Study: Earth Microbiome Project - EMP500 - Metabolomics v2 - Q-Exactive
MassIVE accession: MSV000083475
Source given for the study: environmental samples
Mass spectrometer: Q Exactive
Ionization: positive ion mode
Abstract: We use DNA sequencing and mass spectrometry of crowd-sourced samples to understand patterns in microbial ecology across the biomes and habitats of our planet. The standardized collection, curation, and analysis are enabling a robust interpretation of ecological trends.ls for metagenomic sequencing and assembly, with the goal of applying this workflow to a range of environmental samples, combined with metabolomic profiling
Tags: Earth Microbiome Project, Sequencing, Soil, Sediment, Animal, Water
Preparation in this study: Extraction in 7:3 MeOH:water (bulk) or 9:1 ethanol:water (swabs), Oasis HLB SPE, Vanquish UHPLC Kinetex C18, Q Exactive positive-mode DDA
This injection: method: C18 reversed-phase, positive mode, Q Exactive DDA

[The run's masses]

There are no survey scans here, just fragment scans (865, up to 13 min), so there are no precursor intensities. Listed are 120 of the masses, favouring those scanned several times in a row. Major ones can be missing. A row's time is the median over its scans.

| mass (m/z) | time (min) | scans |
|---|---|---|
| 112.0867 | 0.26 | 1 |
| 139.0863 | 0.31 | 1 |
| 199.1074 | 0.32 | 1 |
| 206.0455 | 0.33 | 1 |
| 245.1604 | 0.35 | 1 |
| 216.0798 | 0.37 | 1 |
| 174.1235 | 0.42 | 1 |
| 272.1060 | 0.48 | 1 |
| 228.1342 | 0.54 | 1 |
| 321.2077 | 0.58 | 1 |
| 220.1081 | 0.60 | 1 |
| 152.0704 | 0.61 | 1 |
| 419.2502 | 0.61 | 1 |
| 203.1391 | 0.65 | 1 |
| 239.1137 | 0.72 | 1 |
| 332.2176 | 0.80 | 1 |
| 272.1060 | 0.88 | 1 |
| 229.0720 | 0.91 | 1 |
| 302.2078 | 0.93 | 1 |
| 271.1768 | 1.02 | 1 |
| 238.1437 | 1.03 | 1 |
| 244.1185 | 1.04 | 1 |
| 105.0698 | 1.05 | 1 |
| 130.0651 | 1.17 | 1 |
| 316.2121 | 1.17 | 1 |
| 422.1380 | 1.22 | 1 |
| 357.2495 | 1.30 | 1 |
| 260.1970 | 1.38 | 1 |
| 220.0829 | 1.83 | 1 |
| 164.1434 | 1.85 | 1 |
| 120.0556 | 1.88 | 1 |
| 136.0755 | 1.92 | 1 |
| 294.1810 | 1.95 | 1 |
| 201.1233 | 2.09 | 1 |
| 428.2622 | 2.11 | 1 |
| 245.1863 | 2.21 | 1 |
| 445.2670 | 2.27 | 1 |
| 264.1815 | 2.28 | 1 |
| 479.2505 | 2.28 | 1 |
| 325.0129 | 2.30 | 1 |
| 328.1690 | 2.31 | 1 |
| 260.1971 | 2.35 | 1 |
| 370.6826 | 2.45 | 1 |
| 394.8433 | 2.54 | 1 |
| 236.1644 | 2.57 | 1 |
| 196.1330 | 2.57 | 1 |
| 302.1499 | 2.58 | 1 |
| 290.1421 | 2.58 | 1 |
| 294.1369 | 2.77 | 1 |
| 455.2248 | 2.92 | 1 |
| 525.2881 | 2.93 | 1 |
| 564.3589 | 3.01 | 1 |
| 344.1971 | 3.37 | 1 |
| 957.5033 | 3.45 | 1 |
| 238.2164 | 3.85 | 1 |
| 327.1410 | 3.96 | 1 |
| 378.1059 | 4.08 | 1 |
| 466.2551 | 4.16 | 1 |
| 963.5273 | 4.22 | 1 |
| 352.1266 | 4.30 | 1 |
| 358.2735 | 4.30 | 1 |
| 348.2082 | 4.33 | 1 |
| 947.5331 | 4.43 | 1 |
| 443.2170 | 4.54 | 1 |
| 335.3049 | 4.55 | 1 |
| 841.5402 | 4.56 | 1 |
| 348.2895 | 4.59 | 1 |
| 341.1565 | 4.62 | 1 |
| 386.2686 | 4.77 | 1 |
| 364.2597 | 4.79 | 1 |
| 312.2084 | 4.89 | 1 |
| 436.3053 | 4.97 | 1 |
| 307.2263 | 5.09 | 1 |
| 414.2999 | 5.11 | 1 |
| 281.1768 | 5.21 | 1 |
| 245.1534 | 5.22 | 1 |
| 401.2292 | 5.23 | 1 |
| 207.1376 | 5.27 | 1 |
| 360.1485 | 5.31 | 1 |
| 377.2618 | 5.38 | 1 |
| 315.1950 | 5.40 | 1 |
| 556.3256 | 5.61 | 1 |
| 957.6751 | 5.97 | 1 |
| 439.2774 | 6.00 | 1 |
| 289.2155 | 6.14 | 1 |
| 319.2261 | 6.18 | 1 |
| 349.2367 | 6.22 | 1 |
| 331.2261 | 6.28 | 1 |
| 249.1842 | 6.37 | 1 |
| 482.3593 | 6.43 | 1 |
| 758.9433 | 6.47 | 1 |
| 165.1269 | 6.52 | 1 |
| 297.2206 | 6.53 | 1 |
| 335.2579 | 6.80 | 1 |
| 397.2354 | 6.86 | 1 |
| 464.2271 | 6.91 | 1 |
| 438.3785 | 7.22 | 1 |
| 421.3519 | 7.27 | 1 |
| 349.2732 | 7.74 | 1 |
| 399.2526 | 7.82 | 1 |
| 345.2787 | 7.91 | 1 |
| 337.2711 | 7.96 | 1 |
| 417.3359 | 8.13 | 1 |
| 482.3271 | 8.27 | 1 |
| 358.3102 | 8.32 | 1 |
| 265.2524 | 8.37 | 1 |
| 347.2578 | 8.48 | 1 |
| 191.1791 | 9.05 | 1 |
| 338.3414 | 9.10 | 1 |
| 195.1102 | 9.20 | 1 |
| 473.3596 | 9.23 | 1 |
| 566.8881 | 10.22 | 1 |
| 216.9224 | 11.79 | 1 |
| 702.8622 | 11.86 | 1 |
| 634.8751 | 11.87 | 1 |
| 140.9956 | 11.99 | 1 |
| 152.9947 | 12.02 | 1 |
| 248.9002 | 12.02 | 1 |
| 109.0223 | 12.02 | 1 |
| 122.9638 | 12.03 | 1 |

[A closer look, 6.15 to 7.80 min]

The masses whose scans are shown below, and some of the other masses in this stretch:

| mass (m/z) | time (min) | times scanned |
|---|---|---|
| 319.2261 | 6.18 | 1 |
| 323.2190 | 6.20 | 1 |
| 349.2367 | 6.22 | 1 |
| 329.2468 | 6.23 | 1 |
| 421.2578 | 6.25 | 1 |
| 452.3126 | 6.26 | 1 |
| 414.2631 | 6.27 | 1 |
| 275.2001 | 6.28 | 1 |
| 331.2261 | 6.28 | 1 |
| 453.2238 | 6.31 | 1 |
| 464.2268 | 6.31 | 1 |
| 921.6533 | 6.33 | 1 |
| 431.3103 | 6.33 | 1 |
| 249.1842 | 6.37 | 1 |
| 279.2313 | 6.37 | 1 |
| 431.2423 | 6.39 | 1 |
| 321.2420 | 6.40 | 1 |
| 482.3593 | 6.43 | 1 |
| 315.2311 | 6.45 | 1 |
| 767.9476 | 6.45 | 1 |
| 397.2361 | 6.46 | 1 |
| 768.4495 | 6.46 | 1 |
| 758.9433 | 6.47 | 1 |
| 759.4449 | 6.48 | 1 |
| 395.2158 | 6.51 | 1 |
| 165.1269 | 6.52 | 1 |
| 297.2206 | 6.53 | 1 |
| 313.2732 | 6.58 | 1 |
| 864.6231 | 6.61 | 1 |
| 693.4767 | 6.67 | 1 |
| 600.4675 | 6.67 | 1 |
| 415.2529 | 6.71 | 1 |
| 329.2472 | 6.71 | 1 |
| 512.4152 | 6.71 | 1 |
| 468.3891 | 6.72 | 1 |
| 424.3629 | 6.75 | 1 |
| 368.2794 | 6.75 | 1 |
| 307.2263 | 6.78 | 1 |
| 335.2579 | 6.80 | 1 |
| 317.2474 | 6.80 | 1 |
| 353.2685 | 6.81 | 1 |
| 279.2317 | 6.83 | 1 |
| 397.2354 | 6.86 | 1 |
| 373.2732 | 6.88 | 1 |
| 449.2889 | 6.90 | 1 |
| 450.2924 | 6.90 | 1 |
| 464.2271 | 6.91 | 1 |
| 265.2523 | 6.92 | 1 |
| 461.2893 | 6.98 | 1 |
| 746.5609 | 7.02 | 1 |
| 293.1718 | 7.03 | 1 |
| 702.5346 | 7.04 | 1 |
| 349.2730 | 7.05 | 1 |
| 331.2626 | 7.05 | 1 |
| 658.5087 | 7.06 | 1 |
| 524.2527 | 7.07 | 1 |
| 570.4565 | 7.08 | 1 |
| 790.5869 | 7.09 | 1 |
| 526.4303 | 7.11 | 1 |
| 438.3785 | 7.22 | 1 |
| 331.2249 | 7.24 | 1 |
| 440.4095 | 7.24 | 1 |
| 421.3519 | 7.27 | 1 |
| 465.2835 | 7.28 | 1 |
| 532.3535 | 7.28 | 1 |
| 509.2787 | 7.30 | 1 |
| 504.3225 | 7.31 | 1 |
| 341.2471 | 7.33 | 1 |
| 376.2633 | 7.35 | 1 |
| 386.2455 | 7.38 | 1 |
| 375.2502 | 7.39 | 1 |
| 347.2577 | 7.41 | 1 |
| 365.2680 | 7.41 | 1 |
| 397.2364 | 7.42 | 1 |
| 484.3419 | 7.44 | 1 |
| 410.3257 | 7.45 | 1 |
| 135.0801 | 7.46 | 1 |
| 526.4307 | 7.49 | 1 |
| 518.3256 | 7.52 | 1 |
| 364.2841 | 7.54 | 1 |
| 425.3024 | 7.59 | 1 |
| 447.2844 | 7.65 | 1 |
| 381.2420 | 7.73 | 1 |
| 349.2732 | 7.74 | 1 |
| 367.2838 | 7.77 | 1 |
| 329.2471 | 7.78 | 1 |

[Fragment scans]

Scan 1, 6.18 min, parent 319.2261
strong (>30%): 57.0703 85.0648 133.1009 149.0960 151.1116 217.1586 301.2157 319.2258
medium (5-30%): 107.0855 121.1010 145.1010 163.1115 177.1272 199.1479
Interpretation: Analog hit: FA 20:4;O | [M+H-H2O]+ | delta +15.9949 | +O. 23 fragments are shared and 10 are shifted. Ion formula C20H31O3+. The link is tentative.
Assigned peaks: 57.0703 C4H9+ | 85.0648 C5H9O+ | 107.0855 C8H11+ | 121.1010 C9H13+ (loss of C11H18O3) | 133.1009 C10H13+ (loss of C10H18O3) | 145.1010 C11H13+ (loss of C9H18O3) | 149.0960 C10H13O+ (loss of C10H18O2) | 151.1116 C10H15O+ (loss of C10H16O2) | 163.1115 C11H15O+ (loss of C9H16O2) | 177.1272 C12H17O+ (loss of C8H14O2) | 217.1586 C15H21O+ (loss of C5H10O2) | 301.2157 C20H29O2+ (loss of H2O) | 319.2258 C20H31O3+ (precursor)

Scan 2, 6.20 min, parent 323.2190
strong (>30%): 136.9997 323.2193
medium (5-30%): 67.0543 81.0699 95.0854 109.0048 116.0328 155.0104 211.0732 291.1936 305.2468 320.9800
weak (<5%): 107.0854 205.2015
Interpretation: Ion formula probably C17H32NaO4+. This ion alone may not settle the call.

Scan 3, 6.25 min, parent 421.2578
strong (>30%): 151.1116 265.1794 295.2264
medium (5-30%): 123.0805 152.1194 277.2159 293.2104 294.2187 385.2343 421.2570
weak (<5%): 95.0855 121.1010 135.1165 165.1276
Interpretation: Ion formula probably C24H37O6+.
Assigned peaks: 123.0805 C8H11O+ | 151.1116 C10H15O+ | 265.1794 C16H25O3+ (loss of C8H12O3) | 277.2159 C18H29O2+ (loss of C6H8O4) | 293.2104 C18H29O3+ (loss of C6H8O3) | 294.2187 C18H30O3+• | 295.2264 C18H31O3+ (loss of C6H6O3) | 421.2570 C24H37O6+ (precursor)

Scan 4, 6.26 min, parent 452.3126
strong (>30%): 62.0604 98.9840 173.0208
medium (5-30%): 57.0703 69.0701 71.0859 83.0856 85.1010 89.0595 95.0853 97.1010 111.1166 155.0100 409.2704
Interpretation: Ion formula probably C22H47NO6P+. This scan alone may not settle the call.
Assigned peaks: 57.0703 C4H9+ | 62.0604 C2H8NO+ | 69.0701 C5H9+ | 71.0859 C5H11+ | 83.0856 C6H11+ | 85.1010 C6H13+ | 95.0853 C7H11+ | 97.1010 C7H13+ | 98.9840 H4O4P+ | 111.1166 C8H15+ | 155.0100 C3H8O5P+ | 173.0208 C3H10O6P+ | 409.2704 C20H42O6P+ (loss of C2H5N)

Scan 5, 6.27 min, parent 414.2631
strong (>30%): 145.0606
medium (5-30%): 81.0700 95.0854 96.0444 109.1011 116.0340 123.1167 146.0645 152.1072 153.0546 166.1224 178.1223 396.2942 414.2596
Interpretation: By mass alone: 166.1224 C10H16NO+, 153.0546 C8H9O3+, 152.1072 C9H14NO+, 145.0606 C5H9N2O3+, 123.1167 C9H15+, 116.0340 C4H6NO3+, 109.1011 C8H13+, 96.0444 C5H6NO+, 95.0854 C7H11+, 81.0700 C6H9+. No confident formula. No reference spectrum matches.

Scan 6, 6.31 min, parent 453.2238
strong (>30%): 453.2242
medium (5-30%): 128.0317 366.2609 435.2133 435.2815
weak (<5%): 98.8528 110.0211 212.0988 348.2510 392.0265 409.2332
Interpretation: Ion formula probably C25H34NaO6+.

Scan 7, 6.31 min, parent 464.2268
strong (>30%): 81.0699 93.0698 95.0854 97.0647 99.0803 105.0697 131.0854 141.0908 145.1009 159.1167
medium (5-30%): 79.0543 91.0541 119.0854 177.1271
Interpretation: Ranked ion formulas (unconfirmed): C24H34NO8+ 0.73. Top candidate: [M+NH4]+ of C24H30O8. If C24H34NO8+: fragment formulas: 177.1271 C12H17O+, 159.1167 C12H15+, 145.1009 C11H13+, 141.0908 C8H13O2+, 131.0854 C10H11+, 119.0854 C9H11+, 105.0697 C8H9+, 99.0803 C6H11O+, 97.0647 C6H9O+, 95.0854 C7H11+, 93.0698 C7H9+, 91.0541 C7H7+, 81.0699 C6H9+, 79.0543 C6H7+. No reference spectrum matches.

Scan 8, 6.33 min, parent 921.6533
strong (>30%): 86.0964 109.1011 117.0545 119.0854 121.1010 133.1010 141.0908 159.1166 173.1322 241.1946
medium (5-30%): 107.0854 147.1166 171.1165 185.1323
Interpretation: By mass alone: 173.1322 C13H17+, 171.1165 C13H15+, 159.1166 C12H15+, 147.1166 C11H15+, 141.0908 C8H13O2+, 133.1010 C10H13+, 121.1010 C9H13+, 119.0854 C9H11+, 117.0545 C5H9O3+, 109.1011 C8H13+, 107.0854 C8H11+, 86.0964 C5H12N+. No confident formula. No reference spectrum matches.

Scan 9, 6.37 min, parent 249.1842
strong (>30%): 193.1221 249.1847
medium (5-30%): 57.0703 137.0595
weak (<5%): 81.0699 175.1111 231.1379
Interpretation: Likely 3',5'-Bis(tert-butyl)-4'-hydroxyacetophenone, CC(=O)c1cc(C(C)(C)C)c(O)c(C(C)(C)C)c1 (C16H24O2, [M+H]+).
Assigned peaks: 57.0703 C4H9+ (*C(C)(C)C) | 137.0595 C8H9O2+ (loss of C8H16) | 193.1221 C12H17O2+ (*c1cc(C(C)=O)cc(C(C)(C)C)c1O) | 249.1847 C16H25O2+ (precursor)
Structure candidates for C16H24O2 [M+H]+, most likely first: 0.76 3',5'-Bis(tert-butyl)-4'-hydroxyacetophenone, CC(=O)c1cc(C(C)(C)C)c(O)c(C(C)(C)C)c1 | 0.03 1-(3,5-ditert-butyl-2-hydroxyphenyl)ethanone, CC(=O)c1cc(C(C)(C)C)cc(C(C)(C)C)c1O | 0.03 7-tert-butyl-2,2,8-trimethyl-3,4-dihydrochromen-6-ol, Cc1c2c(cc(O)c1C(C)(C)C)CCC(C)(C)O2 | 0.18 none of these

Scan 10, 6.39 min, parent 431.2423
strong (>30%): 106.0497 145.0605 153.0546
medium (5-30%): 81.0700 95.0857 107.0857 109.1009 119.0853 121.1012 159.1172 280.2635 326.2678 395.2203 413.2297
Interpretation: The ion is C25H35O6+.
Assigned peaks: 81.0700 C6H9+ | 95.0857 C7H11+ | 107.0857 C8H11+ | 109.1009 C8H13+ | 119.0853 C9H11+ | 121.1012 C9H13+ | 153.0546 C8H9O3+ | 159.1172 C12H15+ | 395.2203 C25H31O4+ (loss of 2 H2O)

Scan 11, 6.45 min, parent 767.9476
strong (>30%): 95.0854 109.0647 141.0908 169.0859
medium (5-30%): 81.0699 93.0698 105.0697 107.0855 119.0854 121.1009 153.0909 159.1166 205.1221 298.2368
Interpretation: By mass alone: 159.1166 C12H15+, 141.0908 C8H13O2+, 121.1009 C9H13+, 119.0854 C9H11+, 109.0647 C7H9O+, 107.0855 C8H11+, 105.0697 C8H9+, 95.0854 C7H11+, 93.0698 C7H9+, 81.0699 C6H9+. No confident formula. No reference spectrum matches.

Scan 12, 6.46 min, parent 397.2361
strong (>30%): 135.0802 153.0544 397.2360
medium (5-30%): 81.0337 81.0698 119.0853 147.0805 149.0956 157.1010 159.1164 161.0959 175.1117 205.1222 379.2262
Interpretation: The ion is C25H33O4+. Likely class: Prenol lipids.
Assigned peaks: 81.0337 C5H5O+ | 81.0698 C6H9+ | 119.0853 C9H11+ | 135.0802 C9H11O+ | 147.0805 C10H11O+ | 149.0956 C10H13O+ | 153.0544 C8H9O3+ | 157.1010 C12H13+ | 159.1164 C12H15+ | 161.0959 C11H13O+ | 175.1117 C12H15O+ | 205.1222 C13H17O2+ (loss of C12H16O2) | 379.2262 C25H31O3+ (loss of H2O) | 397.2360 C25H33O4+ (precursor)
Structure candidates for C25H32O4 [M+H]+, most likely first: 0.13 CC(=CC=CC1(C)CCCc2ccoc21)CCCC(C)C=C1OC(=O)C(C)=C1O | 0.05 CC(C=CC=C(C)CCCC(C)C=C1OC(=O)C(C)=C1O)=CCCc1ccoc1 (in silico) | 0.04 Ircinianin, CC(=CC1C=C(C)C2CCC(C)C2C12OC(=O)C(C)=C2O)CCCc1ccoc1 | 0.78 none of these

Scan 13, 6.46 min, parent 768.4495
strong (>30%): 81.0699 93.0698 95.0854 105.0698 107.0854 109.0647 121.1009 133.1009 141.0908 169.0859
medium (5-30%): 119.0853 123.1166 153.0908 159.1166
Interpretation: C40H66NO13+ fits the precursor's mass; [M+NH4]+ of C40H62O13. Structure not assigned.
Assigned peaks: 81.0699 C6H9+ | 93.0698 C7H9+ | 95.0854 C7H11+ | 105.0698 C8H9+ | 107.0854 C8H11+ | 109.0647 C7H9O+ | 119.0853 C9H11+ | 121.1009 C9H13+ | 123.1166 C9H15+ | 133.1009 C10H13+ | 141.0908 C8H13O2+ | 153.0908 C9H13O2+ | 159.1166 C12H15+ | 169.0859 C9H13O3+

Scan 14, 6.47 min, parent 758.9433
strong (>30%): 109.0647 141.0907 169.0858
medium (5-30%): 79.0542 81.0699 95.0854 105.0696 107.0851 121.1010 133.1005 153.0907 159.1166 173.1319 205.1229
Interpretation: By mass alone: 173.1319 C13H17+, 159.1166 C12H15+, 141.0907 C8H13O2+, 133.1005 C10H13+, 121.1010 C9H13+, 109.0647 C7H9O+, 107.0851 C8H11+, 105.0696 C8H9+, 95.0854 C7H11+, 81.0699 C6H9+, 79.0542 C6H7+. No confident formula. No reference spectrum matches.

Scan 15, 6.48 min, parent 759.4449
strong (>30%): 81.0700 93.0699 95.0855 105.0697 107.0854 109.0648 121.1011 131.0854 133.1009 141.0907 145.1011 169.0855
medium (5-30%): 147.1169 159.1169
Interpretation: By mass alone: 159.1169 C12H15+, 147.1169 C11H15+, 145.1011 C11H13+, 141.0907 C8H13O2+, 133.1009 C10H13+, 131.0854 C10H11+, 121.1011 C9H13+, 109.0648 C7H9O+, 107.0854 C8H11+, 105.0697 C8H9+, 95.0855 C7H11+, 93.0699 C7H9+, 81.0700 C6H9+. Ranked ion formulas (unconfirmed): C46H63O9+ 0.44. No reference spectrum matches.

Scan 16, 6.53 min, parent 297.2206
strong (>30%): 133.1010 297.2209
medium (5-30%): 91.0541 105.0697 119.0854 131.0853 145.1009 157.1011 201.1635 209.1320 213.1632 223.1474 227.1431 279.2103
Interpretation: The ion is C21H29O+.
Assigned peaks: 91.0541 C7H7+ | 105.0697 C8H9+ (loss of C13H20O) | 119.0854 C9H11+ (loss of C12H18O) | 131.0853 C10H11+ (loss of C11H18O) | 133.1010 C10H13+ (loss of C11H16O) | 145.1009 C11H13+ (loss of C10H16O) | 157.1011 C12H13+ (loss of C9H16O) | 201.1635 C15H21+ (loss of C6H8O) | 209.1320 C16H17+ (loss of C5H12O) | 213.1632 C16H21+ (loss of C5H8O) | 223.1474 C17H19+ (loss of C4H10O) | 227.1431 C16H19O+ (loss of C5H10) | 279.2103 C21H27+ (loss of H2O) | 297.2209 C21H29O+ (precursor)

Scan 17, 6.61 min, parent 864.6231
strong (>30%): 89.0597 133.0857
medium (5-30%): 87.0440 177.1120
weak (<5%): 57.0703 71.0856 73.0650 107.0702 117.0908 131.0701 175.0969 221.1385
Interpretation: [M+NH4]+ of C42H86O16; a weak lead is CCCCCCCCCCCCOCCOCCOCCOCCOCCOCCOCCOCCOCCOCCOCCOCCOCCOCCOCCO or something close to it.
Assigned peaks: 87.0440 C4H7O2+ | 89.0597 C4H9O2+ | 131.0701 C6H11O3+ | 133.0857 C6H13O3+ | 177.1120 C8H17O4+

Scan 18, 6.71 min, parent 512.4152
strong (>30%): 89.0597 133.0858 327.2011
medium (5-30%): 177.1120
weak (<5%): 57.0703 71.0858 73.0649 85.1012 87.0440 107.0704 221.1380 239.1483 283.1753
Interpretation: C26H58NO8+; most likely C26H54O8 as [M+NH4]+. No structure assigned. Likely class: Organooxygen compounds.
Assigned peaks: 57.0703 C4H9+ | 89.0597 C4H9O2+ | 133.0858 C6H13O3+ | 177.1120 C8H17O4+ | 327.2011 C14H31O8+ (loss of C12H27N)

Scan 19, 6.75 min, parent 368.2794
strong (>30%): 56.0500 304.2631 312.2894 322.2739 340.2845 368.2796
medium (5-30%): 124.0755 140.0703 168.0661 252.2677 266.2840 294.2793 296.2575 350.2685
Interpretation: The ion is C21H38NO4+.
Assigned peaks: 56.0500 C3H6N+ | 124.0755 C7H10NO+ | 140.0703 C7H10NO2+ | 168.0661 C8H10NO3+ | 252.2677 C17H34N+ (loss of C4H4O4) | 266.2840 C18H36N+ (loss of C3H2O4) | 294.2793 C19H36NO+ (loss of C2H2O3) | 296.2575 C18H34NO2+ (loss of C3H4O2) | 304.2631 C20H34NO+ (loss of CH2O2 + H2O) | 312.2894 C19H38NO2+ (loss of C2O2) | 322.2739 C20H36NO2+ (loss of CH2O2) | 340.2845 C20H38NO3+ (loss of CO) | 350.2685 C21H36NO3+ (loss of H2O) | 368.2796 C21H38NO4+ (precursor)

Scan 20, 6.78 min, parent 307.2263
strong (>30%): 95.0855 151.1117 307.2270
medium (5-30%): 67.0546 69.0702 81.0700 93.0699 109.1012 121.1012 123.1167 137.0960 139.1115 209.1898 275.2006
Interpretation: Level 3: related to FA 18:3;O, with +C (+12.0000 Da). 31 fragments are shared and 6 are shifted. Ion C19H31O3+, neutral C19H30O3. The link is tentative.
Assigned peaks: 67.0546 C5H7+ | 69.0702 C5H9+ | 81.0700 C6H9+ | 93.0699 C7H9+ | 95.0855 C7H11+ | 109.1012 C8H13+ (loss of C11H18O3) | 121.1012 C9H13+ (loss of C10H18O3) | 123.1167 C9H15+ (loss of C10H16O3) | 137.0960 C9H13O+ (loss of C10H18O2) | 151.1117 C10H15O+ (loss of C9H16O2) | 307.2270 C19H31O3+ (precursor)

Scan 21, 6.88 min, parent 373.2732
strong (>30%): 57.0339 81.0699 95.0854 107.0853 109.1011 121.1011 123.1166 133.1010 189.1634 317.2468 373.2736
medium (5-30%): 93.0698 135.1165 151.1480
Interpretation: The ion is C24H37O3+.
Assigned peaks: 57.0339 C3H5O+ | 81.0699 C6H9+ | 93.0698 C7H9+ | 95.0854 C7H11+ | 107.0853 C8H11+ | 109.1011 C8H13+ | 121.1011 C9H13+ | 123.1166 C9H15+ | 133.1010 C10H13+ | 135.1165 C10H15+ | 151.1480 C11H19+ | 189.1634 C14H21+ (loss of C10H16O3) | 317.2468 C21H33O2+ (loss of C3H4O) | 373.2736 C24H37O3+ (precursor)

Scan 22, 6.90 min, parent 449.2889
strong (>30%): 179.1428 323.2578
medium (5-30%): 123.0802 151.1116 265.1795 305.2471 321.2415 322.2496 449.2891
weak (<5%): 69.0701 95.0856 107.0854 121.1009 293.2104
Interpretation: Ion formula probably C26H41O6+.
Assigned peaks: 123.0802 C8H11O+ | 151.1116 C10H15O+ | 179.1428 C12H19O+ | 265.1795 C16H25O3+ (loss of C10H16O3) | 305.2471 C20H33O2+ (loss of C6H8O4) | 321.2415 C20H33O3+ (loss of C6H8O3) | 322.2496 C20H34O3+• | 323.2578 C20H35O3+ (loss of C6H6O3) | 449.2891 C26H41O6+ (precursor)

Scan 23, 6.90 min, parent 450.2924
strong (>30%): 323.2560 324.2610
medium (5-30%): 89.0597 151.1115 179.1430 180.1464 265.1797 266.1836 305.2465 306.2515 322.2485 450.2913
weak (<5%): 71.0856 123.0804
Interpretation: Ion formula probably C26H41O6+. What was isolated is the M+1 isotope of that ion.

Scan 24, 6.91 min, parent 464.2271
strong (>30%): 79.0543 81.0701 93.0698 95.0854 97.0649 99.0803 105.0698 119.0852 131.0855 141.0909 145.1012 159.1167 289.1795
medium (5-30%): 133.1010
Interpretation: Ranked ion formulas (unconfirmed): C24H34NO8+ 0.84. Top candidate: [M+NH4]+ of C24H30O8. If C24H34NO8+: fragment formulas: 289.1795 C18H25O3+, 159.1167 C12H15+, 145.1012 C11H13+, 141.0909 C8H13O2+, 133.1010 C10H13+, 131.0855 C10H11+, 119.0852 C9H11+, 105.0698 C8H9+, 99.0803 C6H11O+, 97.0649 C6H9O+, 95.0854 C7H11+, 93.0698 C7H9+, 81.0701 C6H9+, 79.0543 C6H7+. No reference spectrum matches.

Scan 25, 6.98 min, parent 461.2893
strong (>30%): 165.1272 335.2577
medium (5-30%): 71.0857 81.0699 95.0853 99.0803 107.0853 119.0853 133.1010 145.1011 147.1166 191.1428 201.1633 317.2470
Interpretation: Ion formula probably C27H41O6+.
Assigned peaks: 71.0857 C5H11+ | 81.0699 C6H9+ | 95.0853 C7H11+ | 99.0803 C6H11O+ | 107.0853 C8H11+ | 119.0853 C9H11+ | 133.1010 C10H13+ | 145.1011 C11H13+ | 147.1166 C11H15+ | 165.1272 C11H17O+ | 191.1428 C13H19O+ | 201.1633 C15H21+ | 317.2470 C21H33O2+ (loss of C6H8O4) | 335.2577 C21H35O3+ (loss of C6H6O3)

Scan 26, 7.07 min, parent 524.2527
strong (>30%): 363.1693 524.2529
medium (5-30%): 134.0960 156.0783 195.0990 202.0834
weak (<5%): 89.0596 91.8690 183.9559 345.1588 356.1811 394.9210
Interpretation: By mass alone: 134.0960 C9H12N+, 89.0596 C4H9O2+. No confident formula. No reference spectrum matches.

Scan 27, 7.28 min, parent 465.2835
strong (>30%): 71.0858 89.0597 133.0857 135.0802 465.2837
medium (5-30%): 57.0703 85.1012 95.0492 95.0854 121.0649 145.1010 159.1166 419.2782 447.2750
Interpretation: Formula only (level 4): C26H40O7, [M+H]+.
Assigned peaks: 57.0703 C4H9+ | 71.0858 C5H11+ | 85.1012 C6H13+ | 95.0492 C6H7O+ | 95.0854 C7H11+ | 121.0649 C8H9O+ | 135.0802 C9H11O+ | 145.1010 C11H13+ | 159.1166 C12H15+ | 419.2782 C25H39O5+ (loss of CH2O2) | 447.2750 C26H39O6+ (loss of H2O) | 465.2837 C26H41O7+ (precursor)

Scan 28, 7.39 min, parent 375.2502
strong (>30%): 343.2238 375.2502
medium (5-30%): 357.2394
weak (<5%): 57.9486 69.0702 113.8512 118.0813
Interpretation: C21H36NaO4+; most likely C21H36O4 as [M+Na]+. No structure assigned.
Assigned peaks: 343.2238 C20H32NaO3+ (loss of CH4O) | 357.2394 C21H34NaO3+ (loss of H2O) | 375.2502 C21H36NaO4+ (precursor)

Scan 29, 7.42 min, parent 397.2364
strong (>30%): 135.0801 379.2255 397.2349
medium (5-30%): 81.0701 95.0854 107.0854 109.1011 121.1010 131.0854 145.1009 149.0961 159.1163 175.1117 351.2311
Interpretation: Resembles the [M+H-2H2O]+ spectrum of FA 18:2;O3 (m/z 293.2111); the precursor differs by +C7H4O. 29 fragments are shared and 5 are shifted. Ion formula C25H33O4+. The formula is firmer than the structure.
Assigned peaks: 81.0701 C6H9+ | 95.0854 C7H11+ | 107.0854 C8H11+ | 109.1011 C8H13+ | 121.1010 C9H13+ | 131.0854 C10H11+ | 135.0801 C9H11O+ | 145.1009 C11H13+ | 149.0961 C10H13O+ | 159.1163 C12H15+ | 351.2311 C24H31O2+ (loss of CH2O2) | 379.2255 C25H31O3+ (loss of H2O) | 397.2349 C25H33O4+ (precursor)

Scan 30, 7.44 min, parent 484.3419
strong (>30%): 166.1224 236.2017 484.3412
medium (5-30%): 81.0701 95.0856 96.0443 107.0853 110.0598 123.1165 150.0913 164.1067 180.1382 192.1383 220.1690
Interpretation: The ion is C30H46NO4+. Likely class: Prenol lipids.
Assigned peaks: 81.0701 C6H9+ | 95.0856 C7H11+ | 96.0443 C5H6NO+ | 107.0853 C8H11+ | 110.0598 C6H8NO+ | 123.1165 C9H15+ | 150.0913 C9H12NO+ | 164.1067 C10H14NO+ | 166.1224 C10H16NO+ | 180.1382 C11H18NO+ | 192.1383 C12H18NO+ | 220.1690 C14H22NO+ | 236.2017 C15H26NO+ | 484.3412 C30H46NO4+ (precursor)

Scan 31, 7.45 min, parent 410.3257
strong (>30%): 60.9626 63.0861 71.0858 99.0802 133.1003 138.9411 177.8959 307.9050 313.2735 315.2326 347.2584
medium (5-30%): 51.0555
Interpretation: The ion is C24H44NO4+.
Assigned peaks: 71.0858 C5H11+ | 99.0802 C6H11O+ | 133.1003 C10H13+ | 313.2735 C19H37O3+ (loss of C5H7NO) | 315.2326 C21H31O2+ | 347.2584 C22H35O3+

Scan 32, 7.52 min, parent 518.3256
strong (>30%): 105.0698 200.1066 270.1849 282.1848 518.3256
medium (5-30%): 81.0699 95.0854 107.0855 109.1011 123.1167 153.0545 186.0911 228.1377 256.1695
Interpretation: C33H44NO4+; most likely C33H43NO4 as [M+H]+. No structure assigned. Likely class: Prenol lipids.
Assigned peaks: 81.0699 C6H9+ | 95.0854 C7H11+ | 105.0698 C8H9+ | 107.0855 C8H11+ | 109.1011 C8H13+ | 123.1167 C9H15+ | 153.0545 C8H9O3+ | 186.0911 C12H12NO+ | 200.1066 C13H14NO+ | 228.1377 C15H18NO+ | 256.1695 C17H22NO+ | 270.1849 C18H24NO+ | 282.1848 C19H24NO+ | 518.3256 C33H44NO4+ (precursor)
Structure candidates for C33H43NO4 [M+H]+, most likely first: 0.47 Sarcotrine B, CC(=CC=CC(C)CCC=C(C)CC1OC(=O)C(C)=C1O)CCCC1=CCN(CCc2ccccc2)C1=O | 0.53 none of these

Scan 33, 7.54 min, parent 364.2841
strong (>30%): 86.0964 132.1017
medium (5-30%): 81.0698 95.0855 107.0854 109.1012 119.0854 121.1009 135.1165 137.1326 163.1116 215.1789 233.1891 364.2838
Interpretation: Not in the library, but it fragments like FA 16:2 amide of leucine offset by -2.0157 = -H2. (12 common, 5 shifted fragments) That gives C22H37NO3 ([M+H]+). The formula is firmer than the structure.
Assigned peaks: 81.0698 C6H9+ | 86.0964 C5H12N+ | 95.0855 C7H11+ | 107.0854 C8H11+ | 109.1012 C8H13+ | 119.0854 C9H11+ | 121.1009 C9H13+ | 132.1017 C6H14NO2+ | 135.1165 C10H15+ | 137.1326 C10H17+ | 215.1789 C16H23+ (loss of C6H15NO3) | 233.1891 C16H25O+ (loss of C6H13NO2) | 364.2838 C22H38NO3+ (precursor)

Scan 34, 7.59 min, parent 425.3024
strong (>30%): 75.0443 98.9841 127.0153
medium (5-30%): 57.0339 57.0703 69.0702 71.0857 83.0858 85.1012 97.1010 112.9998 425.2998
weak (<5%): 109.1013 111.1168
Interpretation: C21H46O6P+; most likely C21H45O6P as [M+H]+. No structure assigned. Likely class: Glycerophospholipids.
Assigned peaks: 57.0339 C3H5O+ | 57.0703 C4H9+ | 69.0702 C5H9+ | 71.0857 C5H11+ | 75.0443 C3H7O2+ | 83.0858 C6H11+ | 85.1012 C6H13+ | 97.1010 C7H13+ | 98.9841 H4O4P+ | 109.1013 C8H13+ | 111.1168 C8H15+ | 112.9998 CH6O4P+ | 127.0153 C2H8O4P+ | 425.2998 C21H46O6P+ (precursor)
Structure candidates for C21H45O6P [M+H]+, most likely first: 0.16 CCCCCCCCCCCCCCCCOCC(O)COP(=O)(O)OCC (in silico) | 0.84 none of these

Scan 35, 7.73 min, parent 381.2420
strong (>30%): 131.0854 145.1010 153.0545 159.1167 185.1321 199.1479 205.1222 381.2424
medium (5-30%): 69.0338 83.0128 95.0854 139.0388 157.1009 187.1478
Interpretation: The ion is C25H33O3+.
Assigned peaks: 69.0338 C4H5O+ | 83.0128 C4H3O2+ | 95.0854 C7H11+ | 131.0854 C10H11+ | 139.0388 C7H7O3+ | 145.1010 C11H13+ | 153.0545 C8H9O3+ | 157.1009 C12H13+ | 159.1167 C12H15+ | 185.1321 C14H17+ (loss of C11H16O3) | 187.1478 C14H19+ (loss of C11H14O3) | 199.1479 C15H19+ (loss of C10H14O3) | 205.1222 C13H17O2+ (loss of C12H16O) | 381.2424 C25H33O3+ (precursor)

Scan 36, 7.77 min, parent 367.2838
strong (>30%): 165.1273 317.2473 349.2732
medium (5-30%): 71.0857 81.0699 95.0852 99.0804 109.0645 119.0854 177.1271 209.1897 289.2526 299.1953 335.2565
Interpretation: The ion is C22H39O4+.
Assigned peaks: 71.0857 C5H11+ | 81.0699 C6H9+ | 95.0852 C7H11+ | 99.0804 C6H11O+ | 109.0645 C7H9O+ | 119.0854 C9H11+ | 165.1273 C11H17O+ | 177.1271 C12H17O+ (loss of C10H22O3) | 209.1897 C14H25O+ (loss of C8H14O3) | 289.2526 C20H33O+ (loss of C2H6O3) | 317.2473 C21H33O2+ | 335.2565 C21H35O3+ (loss of CH4O) | 349.2732 C22H37O3+ (loss of H2O)

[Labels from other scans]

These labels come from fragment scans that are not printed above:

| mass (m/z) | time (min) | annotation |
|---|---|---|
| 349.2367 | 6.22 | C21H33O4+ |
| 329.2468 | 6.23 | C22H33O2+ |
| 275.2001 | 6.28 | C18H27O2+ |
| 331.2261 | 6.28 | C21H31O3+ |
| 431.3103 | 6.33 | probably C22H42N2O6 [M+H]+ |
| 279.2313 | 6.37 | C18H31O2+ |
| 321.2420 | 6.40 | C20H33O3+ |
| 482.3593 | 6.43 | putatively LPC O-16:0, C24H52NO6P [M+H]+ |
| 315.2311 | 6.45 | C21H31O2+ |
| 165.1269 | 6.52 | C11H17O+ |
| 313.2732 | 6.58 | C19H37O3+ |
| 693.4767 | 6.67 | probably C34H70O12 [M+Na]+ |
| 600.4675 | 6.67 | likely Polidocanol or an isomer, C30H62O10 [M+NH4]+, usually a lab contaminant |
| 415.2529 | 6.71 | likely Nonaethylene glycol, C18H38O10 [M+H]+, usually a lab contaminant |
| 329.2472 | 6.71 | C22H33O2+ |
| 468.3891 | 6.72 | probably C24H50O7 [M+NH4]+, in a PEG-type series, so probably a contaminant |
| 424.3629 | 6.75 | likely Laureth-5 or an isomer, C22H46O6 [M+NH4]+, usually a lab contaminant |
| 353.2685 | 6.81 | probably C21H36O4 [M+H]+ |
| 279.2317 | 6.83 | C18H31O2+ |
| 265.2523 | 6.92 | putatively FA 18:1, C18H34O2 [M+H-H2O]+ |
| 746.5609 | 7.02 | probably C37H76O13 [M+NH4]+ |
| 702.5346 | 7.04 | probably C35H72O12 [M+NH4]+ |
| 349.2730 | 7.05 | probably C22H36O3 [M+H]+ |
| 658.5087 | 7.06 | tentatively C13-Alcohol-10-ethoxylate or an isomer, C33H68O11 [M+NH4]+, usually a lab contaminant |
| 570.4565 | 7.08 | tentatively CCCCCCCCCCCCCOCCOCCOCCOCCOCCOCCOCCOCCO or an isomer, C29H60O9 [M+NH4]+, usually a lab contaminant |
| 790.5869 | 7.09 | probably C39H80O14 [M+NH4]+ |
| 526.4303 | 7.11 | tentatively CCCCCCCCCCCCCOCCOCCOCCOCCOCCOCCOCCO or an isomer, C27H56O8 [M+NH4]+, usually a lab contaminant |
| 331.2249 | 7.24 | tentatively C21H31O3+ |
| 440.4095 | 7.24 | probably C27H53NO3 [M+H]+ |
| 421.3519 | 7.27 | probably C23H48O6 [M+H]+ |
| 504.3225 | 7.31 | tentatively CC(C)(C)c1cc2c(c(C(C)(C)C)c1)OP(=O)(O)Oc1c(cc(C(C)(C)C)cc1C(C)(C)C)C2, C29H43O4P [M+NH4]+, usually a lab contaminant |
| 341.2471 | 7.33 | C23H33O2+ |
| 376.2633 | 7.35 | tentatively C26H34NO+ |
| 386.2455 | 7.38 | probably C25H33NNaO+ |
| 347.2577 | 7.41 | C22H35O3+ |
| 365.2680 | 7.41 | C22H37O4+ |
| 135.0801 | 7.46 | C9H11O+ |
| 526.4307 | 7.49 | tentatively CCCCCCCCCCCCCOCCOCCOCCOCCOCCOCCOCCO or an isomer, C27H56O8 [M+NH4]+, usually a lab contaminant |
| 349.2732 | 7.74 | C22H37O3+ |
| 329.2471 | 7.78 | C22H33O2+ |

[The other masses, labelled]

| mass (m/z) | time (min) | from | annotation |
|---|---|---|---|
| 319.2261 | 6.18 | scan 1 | C20H31O3+ |
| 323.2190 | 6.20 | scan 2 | tentatively C17H32NaO4+ |
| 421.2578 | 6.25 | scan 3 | tentatively C24H37O6+ |
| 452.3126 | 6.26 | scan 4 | tentatively C22H47NO6P+ |
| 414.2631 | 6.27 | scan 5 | unknown |
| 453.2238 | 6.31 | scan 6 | tentatively C25H34NaO6+ |
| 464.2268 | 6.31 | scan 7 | unknown |
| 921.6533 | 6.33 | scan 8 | unknown |
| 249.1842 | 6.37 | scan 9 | likely 3',5'-Bis(tert-butyl)-4'-hydroxyacetophenone, C16H24O2 [M+H]+, usually a lab contaminant |
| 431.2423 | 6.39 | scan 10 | C25H35O6+ |
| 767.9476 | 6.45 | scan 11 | unknown |
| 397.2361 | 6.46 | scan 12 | C25H33O4+ |
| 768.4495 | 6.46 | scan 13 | probably C40H62O13 [M+NH4]+ |
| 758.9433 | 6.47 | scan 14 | unknown |
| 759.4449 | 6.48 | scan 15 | unknown |
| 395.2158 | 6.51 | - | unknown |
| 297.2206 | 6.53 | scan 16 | C21H29O+ |
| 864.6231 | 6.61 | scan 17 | tentatively CCCCCCCCCCCCOCCOCCOCCOCCOCCOCCOCCOCCOCCOCCOCCOCCOCCOCCOCCO or an isomer, C42H86O16 [M+NH4]+, usually a lab contaminant |
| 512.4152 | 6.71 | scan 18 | probably C26H54O8 [M+NH4]+, in a PEG-type series, so probably a contaminant |
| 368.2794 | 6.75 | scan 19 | C21H38NO4+ |
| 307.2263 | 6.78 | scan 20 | C19H31O3+ |
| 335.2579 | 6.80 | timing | probably [M+H-H2O]+ of the molecule that gives 353.2685 (C21H36O4) |
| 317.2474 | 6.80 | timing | probably [M+H-2H2O]+ of the molecule that gives 353.2685 (C21H36O4) |
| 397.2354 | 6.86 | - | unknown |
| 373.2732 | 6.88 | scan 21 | C24H37O3+ |
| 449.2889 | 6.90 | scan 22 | tentatively C26H41O6+ |
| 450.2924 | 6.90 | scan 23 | perhaps an isotope peak of C26H41O6+ |
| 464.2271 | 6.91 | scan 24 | unknown |
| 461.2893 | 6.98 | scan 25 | tentatively C27H41O6+ |
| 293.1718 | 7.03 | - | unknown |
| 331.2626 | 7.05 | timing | probably [M+H-H2O]+ of the molecule that gives 349.2730 (C22H36O3) |
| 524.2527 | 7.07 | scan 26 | unknown |
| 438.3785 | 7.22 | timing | probably [M+NH4]+ of the molecule that gives 421.3519 (C23H48O6) |
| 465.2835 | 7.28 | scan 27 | probably C26H40O7 [M+H]+ |
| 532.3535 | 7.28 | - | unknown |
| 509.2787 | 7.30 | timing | probably [M+Na]+ of the molecule that gives 504.3225 (C29H43O4P), usually a lab contaminant |
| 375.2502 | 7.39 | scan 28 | probably C21H36O4 [M+Na]+ |
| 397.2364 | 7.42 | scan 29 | C25H33O4+ |
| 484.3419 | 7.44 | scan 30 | C30H46NO4+ |
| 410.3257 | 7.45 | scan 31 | C24H44NO4+ |
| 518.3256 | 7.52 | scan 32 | probably C33H43NO4 [M+H]+ |
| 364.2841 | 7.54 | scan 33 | probably C22H37NO3 [M+H]+ |
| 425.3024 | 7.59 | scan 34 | probably C21H45O6P [M+H]+ |
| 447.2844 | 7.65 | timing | probably [M+Na]+ of the molecule that gives 425.3024 (C21H45O6P) |
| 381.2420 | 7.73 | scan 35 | C25H33O3+ |
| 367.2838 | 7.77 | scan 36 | C22H39O4+ |

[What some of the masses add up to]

- At 6.81 min, 3 masses probably come from one molecule, C21H36O4: 353.2685 [M+H]+, 335.2579 [M+H-H2O]+ and 317.2474 [M+H-2H2O]+.
- At 7.05 min, 2 masses probably come from one molecule, C22H36O3: 349.2730 [M+H]+ and 331.2626 [M+H-H2O]+.
- At 7.27 min, 2 masses probably come from one molecule, C23H48O6: 421.3519 [M+H]+ and 438.3785 [M+NH4]+.
- At 7.31 min, 2 masses probably come from one molecule, tentatively CC(C)(C)c1cc2c(c(C(C)(C)C)c1)OP(=O)(O)Oc1c(cc(C(C)(C)C)cc1C(C)(C)C)C2 (C29H43O4P), usually a lab contaminant: 504.3225 [M+NH4]+ and 509.2787 [M+Na]+.
- At 7.59 min, 2 masses probably come from one molecule, C21H45O6P: 425.3024 [M+H]+ and 447.2844 [M+Na]+.